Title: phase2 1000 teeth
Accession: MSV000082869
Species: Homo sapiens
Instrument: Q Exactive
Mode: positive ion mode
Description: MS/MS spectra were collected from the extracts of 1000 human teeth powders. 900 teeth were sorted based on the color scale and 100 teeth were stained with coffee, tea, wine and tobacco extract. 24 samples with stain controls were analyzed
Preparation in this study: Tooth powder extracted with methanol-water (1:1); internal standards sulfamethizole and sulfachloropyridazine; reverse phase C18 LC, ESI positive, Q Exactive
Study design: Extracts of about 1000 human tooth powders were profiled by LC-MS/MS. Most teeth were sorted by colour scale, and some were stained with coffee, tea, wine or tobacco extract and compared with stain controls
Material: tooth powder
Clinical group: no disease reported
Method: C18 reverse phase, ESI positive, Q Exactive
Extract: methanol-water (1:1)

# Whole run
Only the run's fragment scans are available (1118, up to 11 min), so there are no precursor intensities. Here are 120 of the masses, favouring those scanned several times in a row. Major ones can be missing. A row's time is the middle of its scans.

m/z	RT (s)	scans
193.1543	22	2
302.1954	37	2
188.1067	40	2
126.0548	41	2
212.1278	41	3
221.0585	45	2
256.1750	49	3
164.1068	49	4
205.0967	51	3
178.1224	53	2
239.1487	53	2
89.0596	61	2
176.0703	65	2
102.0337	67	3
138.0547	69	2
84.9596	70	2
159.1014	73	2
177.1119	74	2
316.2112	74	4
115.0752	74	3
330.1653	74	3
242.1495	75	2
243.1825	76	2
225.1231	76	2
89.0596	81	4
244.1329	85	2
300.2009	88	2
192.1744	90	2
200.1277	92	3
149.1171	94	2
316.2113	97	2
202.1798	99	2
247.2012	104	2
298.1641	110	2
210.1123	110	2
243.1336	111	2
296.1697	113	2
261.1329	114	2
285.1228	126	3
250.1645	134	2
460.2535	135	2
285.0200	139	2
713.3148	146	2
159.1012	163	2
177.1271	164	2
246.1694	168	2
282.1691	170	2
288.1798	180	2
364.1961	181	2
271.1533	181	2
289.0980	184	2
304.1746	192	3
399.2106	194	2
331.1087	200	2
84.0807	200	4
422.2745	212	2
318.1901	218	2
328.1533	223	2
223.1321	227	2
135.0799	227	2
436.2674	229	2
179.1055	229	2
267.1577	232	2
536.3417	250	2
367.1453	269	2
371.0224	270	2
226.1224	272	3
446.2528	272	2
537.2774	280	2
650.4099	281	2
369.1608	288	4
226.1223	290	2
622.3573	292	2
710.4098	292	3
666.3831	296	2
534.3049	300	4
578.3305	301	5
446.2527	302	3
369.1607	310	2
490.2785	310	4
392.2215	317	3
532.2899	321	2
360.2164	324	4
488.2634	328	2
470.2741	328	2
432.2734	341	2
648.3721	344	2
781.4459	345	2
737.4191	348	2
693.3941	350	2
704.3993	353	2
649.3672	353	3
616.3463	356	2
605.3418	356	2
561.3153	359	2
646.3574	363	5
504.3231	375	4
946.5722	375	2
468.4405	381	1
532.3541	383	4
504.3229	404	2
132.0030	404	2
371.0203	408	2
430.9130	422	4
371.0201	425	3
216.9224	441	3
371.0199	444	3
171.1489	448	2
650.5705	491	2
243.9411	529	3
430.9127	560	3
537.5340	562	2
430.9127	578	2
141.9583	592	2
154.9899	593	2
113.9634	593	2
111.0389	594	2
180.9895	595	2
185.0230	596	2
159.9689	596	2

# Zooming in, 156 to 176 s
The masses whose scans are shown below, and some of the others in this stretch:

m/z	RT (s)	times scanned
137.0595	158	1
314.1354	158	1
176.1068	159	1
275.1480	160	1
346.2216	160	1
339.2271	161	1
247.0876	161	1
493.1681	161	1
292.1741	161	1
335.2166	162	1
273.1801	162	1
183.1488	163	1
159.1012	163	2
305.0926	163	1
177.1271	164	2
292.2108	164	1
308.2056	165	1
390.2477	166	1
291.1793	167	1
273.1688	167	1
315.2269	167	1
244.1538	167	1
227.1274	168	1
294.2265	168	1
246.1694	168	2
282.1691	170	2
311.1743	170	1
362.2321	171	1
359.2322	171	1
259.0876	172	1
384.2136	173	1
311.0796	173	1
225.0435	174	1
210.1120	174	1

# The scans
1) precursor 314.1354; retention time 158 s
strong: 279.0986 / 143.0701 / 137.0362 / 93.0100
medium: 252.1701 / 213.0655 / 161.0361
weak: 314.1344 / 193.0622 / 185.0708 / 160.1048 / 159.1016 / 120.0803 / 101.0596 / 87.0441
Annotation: Mass differences fit H2O + NH3 to 279.0986. Formula candidates: C11H25NO7P+, score 0.78. If right, neutral C11H24NO7P, [M+H]+. Assuming C11H25NO7P+: fragment formulas: 279.0986 C11H20O6P+, 193.0622 C7H14O4P+, 161.0361 C6H10O3P+, 159.1016 C8H15O3+, 143.0701 C7H11O3+, 137.0362 C4H10O3P+, 120.0803 C8H10N+, 101.0596 C5H9O2+, 87.0441 C4H7O2+. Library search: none.

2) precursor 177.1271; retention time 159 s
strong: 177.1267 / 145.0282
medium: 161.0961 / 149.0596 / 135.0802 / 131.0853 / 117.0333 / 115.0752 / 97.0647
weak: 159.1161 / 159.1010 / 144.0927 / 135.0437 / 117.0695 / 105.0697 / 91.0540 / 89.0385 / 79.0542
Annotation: The ion is C12H17O+.

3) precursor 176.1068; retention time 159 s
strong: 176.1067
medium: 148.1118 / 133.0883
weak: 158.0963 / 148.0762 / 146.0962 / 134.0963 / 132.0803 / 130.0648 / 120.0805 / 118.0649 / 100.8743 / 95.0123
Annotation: The ion is C11H14NO+.
Peak formulas, by exact mass: m/z 176.1067 C11H14NO+ (precursor); m/z 158.0963 C11H12N+ (H2O lost); m/z 148.1118 C10H14N+ (CO lost); m/z 148.0762 C9H10NO+ (C2H4 lost); m/z 146.0962 C10H12N+ (CH2O lost); m/z 134.0963 C9H12N+ (C2H2O lost); m/z 132.0803 C9H10N+ (C2H4O lost); m/z 130.0648 C9H8N+ (C2H6O lost); m/z 120.0805 C8H10N+ (C3H4O lost); m/z 118.0649 C8H8N+ (C3H6O lost)
Possible structures (probability): (2-morpholin-4-ylphenyl)methanol, OCc1ccccc1N1CCOCC1 as [M+H-H2O]+ 17%; 2-(3,4-dihydro-2H-quinolin-1-yl)acetaldehyde, O=CCN1CCCc2ccccc21 as [M+H]+ 5%; 6-methyl-3,4-dihydro-2H-quinoline-1-carbaldehyde, Cc1ccc2c(c1)CCCN2C=O as [M+H]+ 4%; not listed 74%

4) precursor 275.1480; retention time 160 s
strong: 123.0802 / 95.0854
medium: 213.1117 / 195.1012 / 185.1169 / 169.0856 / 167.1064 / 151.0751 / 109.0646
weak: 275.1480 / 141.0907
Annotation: Likely formula C13H22O6 ([M+H]+, ion C13H23O6+).
Peak formulas, by exact mass: m/z 275.1480 C13H23O6+ (precursor); m/z 213.1117 C11H17O4+ (C2H6O2 lost); m/z 195.1012 C11H15O3+; m/z 185.1169 C10H17O3+ (C3H6O3 lost); m/z 169.0856 C9H13O3+; m/z 167.1064 C10H15O2+; m/z 151.0751 C9H11O2+; m/z 141.0907 C8H13O2+; m/z 123.0802 C8H11O+; m/z 109.0646 C7H9O+; m/z 95.0854 C7H11+

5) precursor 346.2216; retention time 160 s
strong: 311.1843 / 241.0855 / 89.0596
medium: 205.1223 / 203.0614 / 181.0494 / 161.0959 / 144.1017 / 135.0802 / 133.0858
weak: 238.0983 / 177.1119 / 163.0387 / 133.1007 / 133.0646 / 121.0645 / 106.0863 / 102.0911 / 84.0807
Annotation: Likely formula C17H28O6 ([M+NH4]+, ion C17H32NO6+).
Peak formulas, by exact mass: m/z 311.1843 C17H27O5+ (H2O + NH3 lost); m/z 181.0494 C9H9O4+; m/z 177.1119 C8H17O4+; m/z 163.0387 C9H7O3+; m/z 161.0959 C11H13O+; m/z 135.0802 C9H11O+; m/z 133.1007 C10H13+; m/z 133.0858 C6H13O3+; m/z 133.0646 C9H9O+; m/z 121.0645 C8H9O+; m/z 89.0596 C4H9O2+

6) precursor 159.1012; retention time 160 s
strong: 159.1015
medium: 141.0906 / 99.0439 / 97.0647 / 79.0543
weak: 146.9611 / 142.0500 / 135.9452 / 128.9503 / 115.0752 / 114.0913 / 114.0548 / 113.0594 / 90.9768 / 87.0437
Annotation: The ion is C8H15O3+.
Peak formulas, by exact mass: m/z 159.1015 C8H15O3+ (precursor); m/z 141.0906 C8H13O2+ (H2O lost); m/z 115.0752 C6H11O2+ (C2H4O lost); m/z 113.0594 C6H9O2+ (C2H6O lost); m/z 99.0439 C5H7O2+ (C3H8O lost); m/z 97.0647 C6H9O+ (C2H6O2 lost); m/z 87.0437 C4H7O2+ (C4H8O lost); m/z 79.0543 C6H7+

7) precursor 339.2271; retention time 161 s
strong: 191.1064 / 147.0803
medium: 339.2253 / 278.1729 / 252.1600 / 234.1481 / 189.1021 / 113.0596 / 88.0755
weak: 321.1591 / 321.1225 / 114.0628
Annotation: Best ion formula, uncertain: C18H31N2O4+.
Peak formulas, by exact mass: m/z 339.2253 C18H31N2O4+ (precursor); m/z 252.1600 C14H22NO3+ (C4H9NO lost); m/z 234.1481 C14H20NO2+; m/z 191.1064 C12H15O2+; m/z 147.0803 C10H11O+; m/z 113.0596 C6H9O2+; m/z 88.0755 C4H10NO+

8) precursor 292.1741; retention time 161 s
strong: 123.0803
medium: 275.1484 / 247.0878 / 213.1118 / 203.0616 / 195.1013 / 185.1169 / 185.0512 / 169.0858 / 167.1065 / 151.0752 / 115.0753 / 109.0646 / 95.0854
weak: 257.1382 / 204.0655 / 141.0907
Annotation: Comes out with scan 4, and the two masses fit one molecule, C13H22O6, as [M+H]+ there and [M+NH4]+ here. The ion is then C13H26NO6+.
Peak formulas, by exact mass: m/z 275.1484 C13H23O6+ (NH3 lost); m/z 257.1382 C13H21O5+ (H2O + NH3 lost); m/z 213.1118 C11H17O4+; m/z 195.1013 C11H15O3+; m/z 185.1169 C10H17O3+; m/z 167.1065 C10H15O2+; m/z 151.0752 C9H11O2+; m/z 141.0907 C8H13O2+; m/z 123.0803 C8H11O+; m/z 115.0753 C6H11O2+; m/z 109.0646 C7H9O+; m/z 95.0854 C7H11+

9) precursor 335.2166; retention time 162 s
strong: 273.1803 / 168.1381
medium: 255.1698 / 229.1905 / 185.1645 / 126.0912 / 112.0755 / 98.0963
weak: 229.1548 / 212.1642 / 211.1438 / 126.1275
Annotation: Likely formula C15H30N2O6 ([M+H]+, ion C15H31N2O6+).
Peak formulas, by exact mass: m/z 273.1803 C13H25N2O4+ (C2H6O2 lost); m/z 255.1698 C13H23N2O3+; m/z 229.1905 C12H25N2O2+; m/z 229.1548 C11H21N2O3+; m/z 212.1642 C12H22NO2+; m/z 185.1645 C10H21N2O+; m/z 168.1381 C10H18NO+; m/z 126.1275 C8H16N+; m/z 126.0912 C7H12NO+; m/z 112.0755 C6H10NO+; m/z 98.0963 C6H12N+
Possible structures for C15H30N2O6 [M+H]+ (probability): CC(CCNC(=O)OCCO)CC(C)(C)CNC(=O)OCCO 19%; CC(CNC(=O)OCCO)CC(C)(C)CCNC(=O)OCCO 11%; O=C(NCCCCCCCCCNC(=O)OCCO)OCCO (in silico) 4%; not listed 66%

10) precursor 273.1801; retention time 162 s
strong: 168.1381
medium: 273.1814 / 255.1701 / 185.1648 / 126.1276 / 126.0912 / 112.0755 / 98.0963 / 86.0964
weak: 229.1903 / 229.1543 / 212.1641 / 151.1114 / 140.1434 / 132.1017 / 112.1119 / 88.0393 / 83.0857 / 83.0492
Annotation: The ion is C13H25N2O4+.
Peak formulas, by exact mass: m/z 273.1814 C13H25N2O4+ (precursor); m/z 255.1701 C13H23N2O3+ (H2O lost); m/z 229.1903 C12H25N2O2+ (CO2 lost); m/z 229.1543 C11H21N2O3+ (C2H4O lost); m/z 212.1641 C12H22NO2+ (CH3NO2 lost); m/z 185.1648 C10H21N2O+ (C3H4O3 lost); m/z 168.1381 C10H18NO+; m/z 151.1114 C10H15O+; m/z 140.1434 C9H18N+; m/z 132.1017 C6H14NO2+; m/z 126.1276 C8H16N+; m/z 126.0912 C7H12NO+; m/z 112.1119 C7H14N+; m/z 112.0755 C6H10NO+; m/z 98.0963 C6H12N+; m/z 88.0393 C3H6NO2+; m/z 86.0964 C5H12N+; m/z 83.0857 C6H11+; m/z 83.0492 C5H7O+

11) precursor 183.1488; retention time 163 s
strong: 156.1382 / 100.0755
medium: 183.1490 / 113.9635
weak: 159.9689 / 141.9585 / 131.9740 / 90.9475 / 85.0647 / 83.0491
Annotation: Likely formula C10H18N2O ([M+H]+, ion C10H19N2O+).
Peak formulas, by exact mass: m/z 183.1490 C10H19N2O+ (precursor); m/z 156.1382 C9H18NO+ (HCN lost); m/z 100.0755 C5H10NO+ (C5H9N lost); m/z 85.0647 C5H9O+ (C5H10N2 lost); m/z 83.0491 C5H7O+

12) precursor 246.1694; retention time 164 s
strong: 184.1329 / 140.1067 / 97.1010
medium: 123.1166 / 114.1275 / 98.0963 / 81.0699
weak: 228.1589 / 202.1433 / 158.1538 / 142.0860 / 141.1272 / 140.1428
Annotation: The ion is C12H24NO4+. Class: Carboxylic acids and derivatives.
Peak formulas, by exact mass: m/z 228.1589 C12H22NO3+ (H2O lost); m/z 202.1433 C10H20NO3+ (C2H4O lost); m/z 184.1329 C10H18NO2+ (C2H6O2 lost); m/z 158.1538 C9H20NO+ (C3H4O3 lost); m/z 142.0860 C7H12NO2+; m/z 141.1272 C9H17O+; m/z 140.1428 C9H18N+; m/z 140.1067 C8H14NO+; m/z 123.1166 C9H15+; m/z 114.1275 C7H16N+; m/z 98.0963 C6H12N+; m/z 97.1010 C7H13+; m/z 81.0699 C6H9+

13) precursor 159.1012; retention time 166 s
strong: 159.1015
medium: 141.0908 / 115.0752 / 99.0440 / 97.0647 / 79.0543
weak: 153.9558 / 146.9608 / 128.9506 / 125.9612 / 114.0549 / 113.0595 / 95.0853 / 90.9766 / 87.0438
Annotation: The ion is C8H15O3+.
Peak formulas, by exact mass: m/z 159.1015 C8H15O3+ (precursor); m/z 141.0908 C8H13O2+ (H2O lost); m/z 115.0752 C6H11O2+ (C2H4O lost); m/z 113.0595 C6H9O2+ (C2H6O lost); m/z 99.0440 C5H7O2+ (C3H8O lost); m/z 97.0647 C6H9O+ (C2H6O2 lost); m/z 95.0853 C7H11+ (CH2O2 + H2O lost); m/z 87.0438 C4H7O2+ (C4H8O lost); m/z 79.0543 C6H7+

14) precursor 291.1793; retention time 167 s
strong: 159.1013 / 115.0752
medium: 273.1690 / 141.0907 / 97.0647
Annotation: Tentatively 2-(6-hydroxyhexanoyloxy)ethyl 6-hydroxyhexanoate, O=C(CCCCCO)OCCOC(=O)CCCCCO (C14H26O6, [M+H]+).
Peak formulas, by exact mass: m/z 273.1690 C14H25O5+ (H2O lost); m/z 159.1013 C8H15O3+; m/z 141.0907 C8H13O2+; m/z 115.0752 C6H11O2+; m/z 97.0647 C6H9O+
Possible structures for C14H26O6 [M+H]+ (probability): 2-(6-hydroxyhexanoyloxy)ethyl 6-hydroxyhexanoate, O=C(CCCCCO)OCCOC(=O)CCCCCO 63%; not listed 37%

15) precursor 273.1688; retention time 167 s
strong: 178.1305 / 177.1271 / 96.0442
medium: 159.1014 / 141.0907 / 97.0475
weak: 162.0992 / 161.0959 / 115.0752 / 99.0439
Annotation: The ion is C14H25O5+. Another ion of the same compound would help confirm this. Much of the strong signal is not assigned to this ion.

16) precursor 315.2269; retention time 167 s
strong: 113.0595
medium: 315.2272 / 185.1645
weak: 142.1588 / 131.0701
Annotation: Likely formula C16H30N2O4 ([M+H]+, ion C16H31N2O4+).
Peak formulas, by exact mass: m/z 315.2272 C16H31N2O4+ (precursor); m/z 185.1645 C10H21N2O+; m/z 142.1588 C9H20N+; m/z 131.0701 C6H11O3+; m/z 113.0595 C6H9O2+

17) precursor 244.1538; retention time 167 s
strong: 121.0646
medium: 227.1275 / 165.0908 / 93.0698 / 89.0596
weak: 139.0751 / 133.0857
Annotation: The ion is C12H22NO4+. Class: Phenol ethers.
Peak formulas, by exact mass: m/z 227.1275 C12H19O4+ (NH3 lost); m/z 165.0908 C10H13O2+; m/z 139.0751 C8H11O2+; m/z 133.0857 C6H13O3+; m/z 121.0646 C8H9O+; m/z 93.0698 C7H9+; m/z 89.0596 C4H9O2+

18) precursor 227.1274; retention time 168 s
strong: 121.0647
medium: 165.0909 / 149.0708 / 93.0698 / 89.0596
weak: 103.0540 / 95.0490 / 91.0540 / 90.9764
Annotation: Tentatively 2-[2-(2-phenoxyethoxy)ethoxy]ethanol, OCCOCCOCCOc1ccccc1 (C12H18O4, [M+H]+). Class: Phenol ethers.
Peak formulas, by exact mass: m/z 165.0909 C10H13O2+ (C2H6O2 lost); m/z 121.0647 C8H9O+; m/z 103.0540 C8H7+; m/z 95.0490 C6H7O+; m/z 93.0698 C7H9+; m/z 91.0540 C7H7+; m/z 89.0596 C4H9O2+
Possible structures for C12H18O4 [M+H]+ (probability): 2-[2-(2-phenoxyethoxy)ethoxy]ethanol, OCCOCCOCCOc1ccccc1 63%; not listed 37%

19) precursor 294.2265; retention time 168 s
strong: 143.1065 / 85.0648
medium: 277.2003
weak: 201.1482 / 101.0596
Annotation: Tentatively C=COCC(C)OCC(C)OCC(C)OCC(C)O (C14H28O5, [M+NH4]+).
Peak formulas, by exact mass: m/z 277.2003 C14H29O5+ (NH3 lost); m/z 201.1482 C11H21O3+; m/z 143.1065 C8H15O2+; m/z 101.0596 C5H9O2+; m/z 85.0648 C5H9O+
Possible structures for C14H28O5 [M+NH4]+ (probability): C=COCC(C)OCC(C)OCC(C)OCC(C)O 52%; CC(O)COC(C)COC(C)COCC1CCCO1 7%; 2-[2-[2-(2-ethenoxypropoxy)propoxy]propoxy]propan-1-ol, C=COC(C)COC(C)COC(C)COC(C)CO 3%; C=CCOCCOCC(C)OCC(C)OCC(C)O (in silico) 3%; not listed 35%

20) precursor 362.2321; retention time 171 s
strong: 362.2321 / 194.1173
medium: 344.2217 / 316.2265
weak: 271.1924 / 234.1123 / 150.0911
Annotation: Likely formula C21H31NO4 ([M+H]+, ion C21H32NO4+).
Peak formulas, by exact mass: m/z 362.2321 C21H32NO4+ (precursor); m/z 344.2217 C21H30NO3+ (H2O lost); m/z 316.2265 C20H30NO2+ (CH2O2 lost); m/z 271.1924 C18H25NO+•; m/z 234.1123 C13H16NO3+; m/z 194.1173 C11H16NO2+; m/z 150.0911 C9H12NO+

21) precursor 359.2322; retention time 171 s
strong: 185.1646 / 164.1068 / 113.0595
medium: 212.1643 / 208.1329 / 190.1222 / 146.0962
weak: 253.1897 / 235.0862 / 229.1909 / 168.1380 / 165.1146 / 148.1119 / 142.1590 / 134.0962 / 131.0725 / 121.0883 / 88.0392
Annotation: Best ion formula, uncertain: C21H31N2O3+. Another ion of the same compound would help confirm this.
Peak formulas, by exact mass: m/z 229.1909 C12H25N2O2+; m/z 212.1643 C12H22NO2+; m/z 208.1329 C12H18NO2+; m/z 190.1222 C12H16NO+; m/z 185.1646 C10H21N2O+; m/z 168.1380 C10H18NO+; m/z 164.1068 C10H14NO+; m/z 148.1119 C10H14N+; m/z 146.0962 C10H12N+; m/z 142.1590 C9H20N+; m/z 134.0962 C9H12N+; m/z 113.0595 C6H9O2+; m/z 88.0392 C3H6NO2+

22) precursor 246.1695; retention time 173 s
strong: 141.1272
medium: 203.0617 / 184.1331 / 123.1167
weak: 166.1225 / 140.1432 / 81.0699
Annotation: The ion is C12H24NO4+.
Peak formulas, by exact mass: m/z 184.1331 C10H18NO2+ (C2H6O2 lost); m/z 166.1225 C10H16NO+; m/z 141.1272 C9H17O+; m/z 140.1432 C9H18N+; m/z 123.1167 C9H15+; m/z 81.0699 C6H9+

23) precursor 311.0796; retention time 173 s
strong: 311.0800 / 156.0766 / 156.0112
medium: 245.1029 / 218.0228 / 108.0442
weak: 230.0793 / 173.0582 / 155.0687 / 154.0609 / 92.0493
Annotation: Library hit: Sulfadimethoxine; C12H14N4O4S; [M+H]+; COc1cc(NS(=O)(=O)c2ccc(N)cc2)nc(OC)n1.
Peak formulas, by exact mass: m/z 311.0800 C12H15N4O4S+ (precursor); m/z 245.1029 C12H13N4O2+ (H2O2S lost); m/z 218.0228 C6H8N3O4S+ (*S(=O)(=O)Nc1cc(OC)nc(OC)n1); m/z 156.0766 C6H10N3O2+ (*Nc1cc(OC)nc(OC)n1); m/z 156.0112 C6H6NO2S+ (*S(=O)(=O)c1ccc(N)cc1); m/z 154.0609 C6H8N3O2+ (*Nc1cc(OC)nc(OC)n1); m/z 108.0442 C6H6NO+; m/z 92.0493 C6H6N+ (*c1ccc(N)cc1)

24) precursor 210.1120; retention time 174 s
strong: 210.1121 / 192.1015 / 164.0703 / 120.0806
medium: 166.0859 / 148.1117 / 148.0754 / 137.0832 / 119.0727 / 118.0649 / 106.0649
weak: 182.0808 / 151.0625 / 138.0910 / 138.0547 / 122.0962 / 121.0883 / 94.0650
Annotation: Likely formula C11H15NO3 ([M+H]+, ion C11H16NO3+). Class: Benzene and substituted derivatives.
Peak formulas, by exact mass: m/z 210.1121 C11H16NO3+ (precursor); m/z 192.1015 C11H14NO2+ (H2O lost); m/z 182.0808 C9H12NO3+ (C2H4 lost); m/z 166.0859 C9H12NO2+ (C2H4O lost); m/z 164.0703 C9H10NO2+ (C2H6O lost); m/z 148.1117 C10H14N+ (CH2O3 lost); m/z 148.0754 C9H10NO+ (C2H6O2 lost); m/z 138.0910 C8H12NO+ (C3H4O2 lost); m/z 138.0547 C7H8NO2+ (C4H8O lost); m/z 137.0832 C8H11NO+•; m/z 122.0962 C8H12N+ (C3H4O3 lost); m/z 120.0806 C8H10N+ (C3H6O3 lost); m/z 119.0727 C8H9N+•; m/z 118.0649 C8H8N+ (C3H8O3 lost); m/z 106.0649 C7H8N+; m/z 94.0650 C6H8N+

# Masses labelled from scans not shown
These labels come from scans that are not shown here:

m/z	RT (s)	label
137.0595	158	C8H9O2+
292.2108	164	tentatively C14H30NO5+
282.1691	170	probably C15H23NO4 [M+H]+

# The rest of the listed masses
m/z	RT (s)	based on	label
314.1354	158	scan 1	unassigned
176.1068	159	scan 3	C11H14NO+
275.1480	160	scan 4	probably C13H22O6 [M+H]+
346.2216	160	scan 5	probably C17H28O6 [M+NH4]+
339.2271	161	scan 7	tentatively C18H31N2O4+
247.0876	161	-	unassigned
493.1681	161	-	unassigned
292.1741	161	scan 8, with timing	probably [M+NH4]+ of the molecule that gives 275.1480 (C13H22O6)
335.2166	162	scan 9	probably C15H30N2O6 [M+H]+
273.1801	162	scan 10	C13H25N2O4+
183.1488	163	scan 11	probably C10H18N2O [M+H]+
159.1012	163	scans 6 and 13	C8H15O3+
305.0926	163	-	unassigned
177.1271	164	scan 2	probably C12H17O+
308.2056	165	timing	probably [M+NH4]+ of the molecule that gives 291.1793 (C14H26O6)
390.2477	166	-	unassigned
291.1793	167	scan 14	tentatively 2-(6-hydroxyhexanoyloxy)ethyl 6-hydroxyhexanoate, C14H26O6 [M+H]+
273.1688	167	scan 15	probably C14H25O5+ (the spectrum may be mixed)
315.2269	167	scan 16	probably C16H30N2O4 [M+H]+
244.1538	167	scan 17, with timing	probably [M+NH4]+ of the molecule that gives 227.1274 (tentatively 2-[2-(2-phenoxyethoxy)ethoxy]ethanol), usually a lab contaminant
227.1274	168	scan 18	tentatively 2-[2-(2-phenoxyethoxy)ethoxy]ethanol, C12H18O4 [M+H]+, usually a lab contaminant
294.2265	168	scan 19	tentatively C=COCC(C)OCC(C)OCC(C)OCC(C)O, C14H28O5 [M+NH4]+
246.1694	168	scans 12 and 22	C12H24NO4+
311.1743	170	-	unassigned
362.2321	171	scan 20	probably C21H31NO4 [M+H]+
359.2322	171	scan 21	tentatively C21H31N2O3+
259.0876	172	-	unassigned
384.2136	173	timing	probably [M+Na]+ of the molecule that gives 362.2321 (C21H31NO4)
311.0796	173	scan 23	putatively Sulfadimethoxine, C12H14N4O4S [M+H]+, often an added standard
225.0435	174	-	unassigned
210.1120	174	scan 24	probably C11H15NO3 [M+H]+

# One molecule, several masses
- At 160 s, 2 masses probably come from one molecule, C13H22O6: 275.1480 [M+H]+ and 292.1741 [M+NH4]+.
- At 167 s, 2 masses probably come from one molecule, tentatively 2-(6-hydroxyhexanoyloxy)ethyl 6-hydroxyhexanoate (C14H26O6): 291.1793 [M+H]+ and 308.2056 [M+NH4]+.
- At 168 s, 2 masses probably come from one molecule, tentatively 2-[2-(2-phenoxyethoxy)ethoxy]ethanol (C12H18O4), usually a lab contaminant: 227.1274 [M+H]+ and 244.1538 [M+NH4]+.
- At 171 s, 2 masses probably come from one molecule, C21H31NO4: 362.2321 [M+H]+ and 384.2136 [M+Na]+.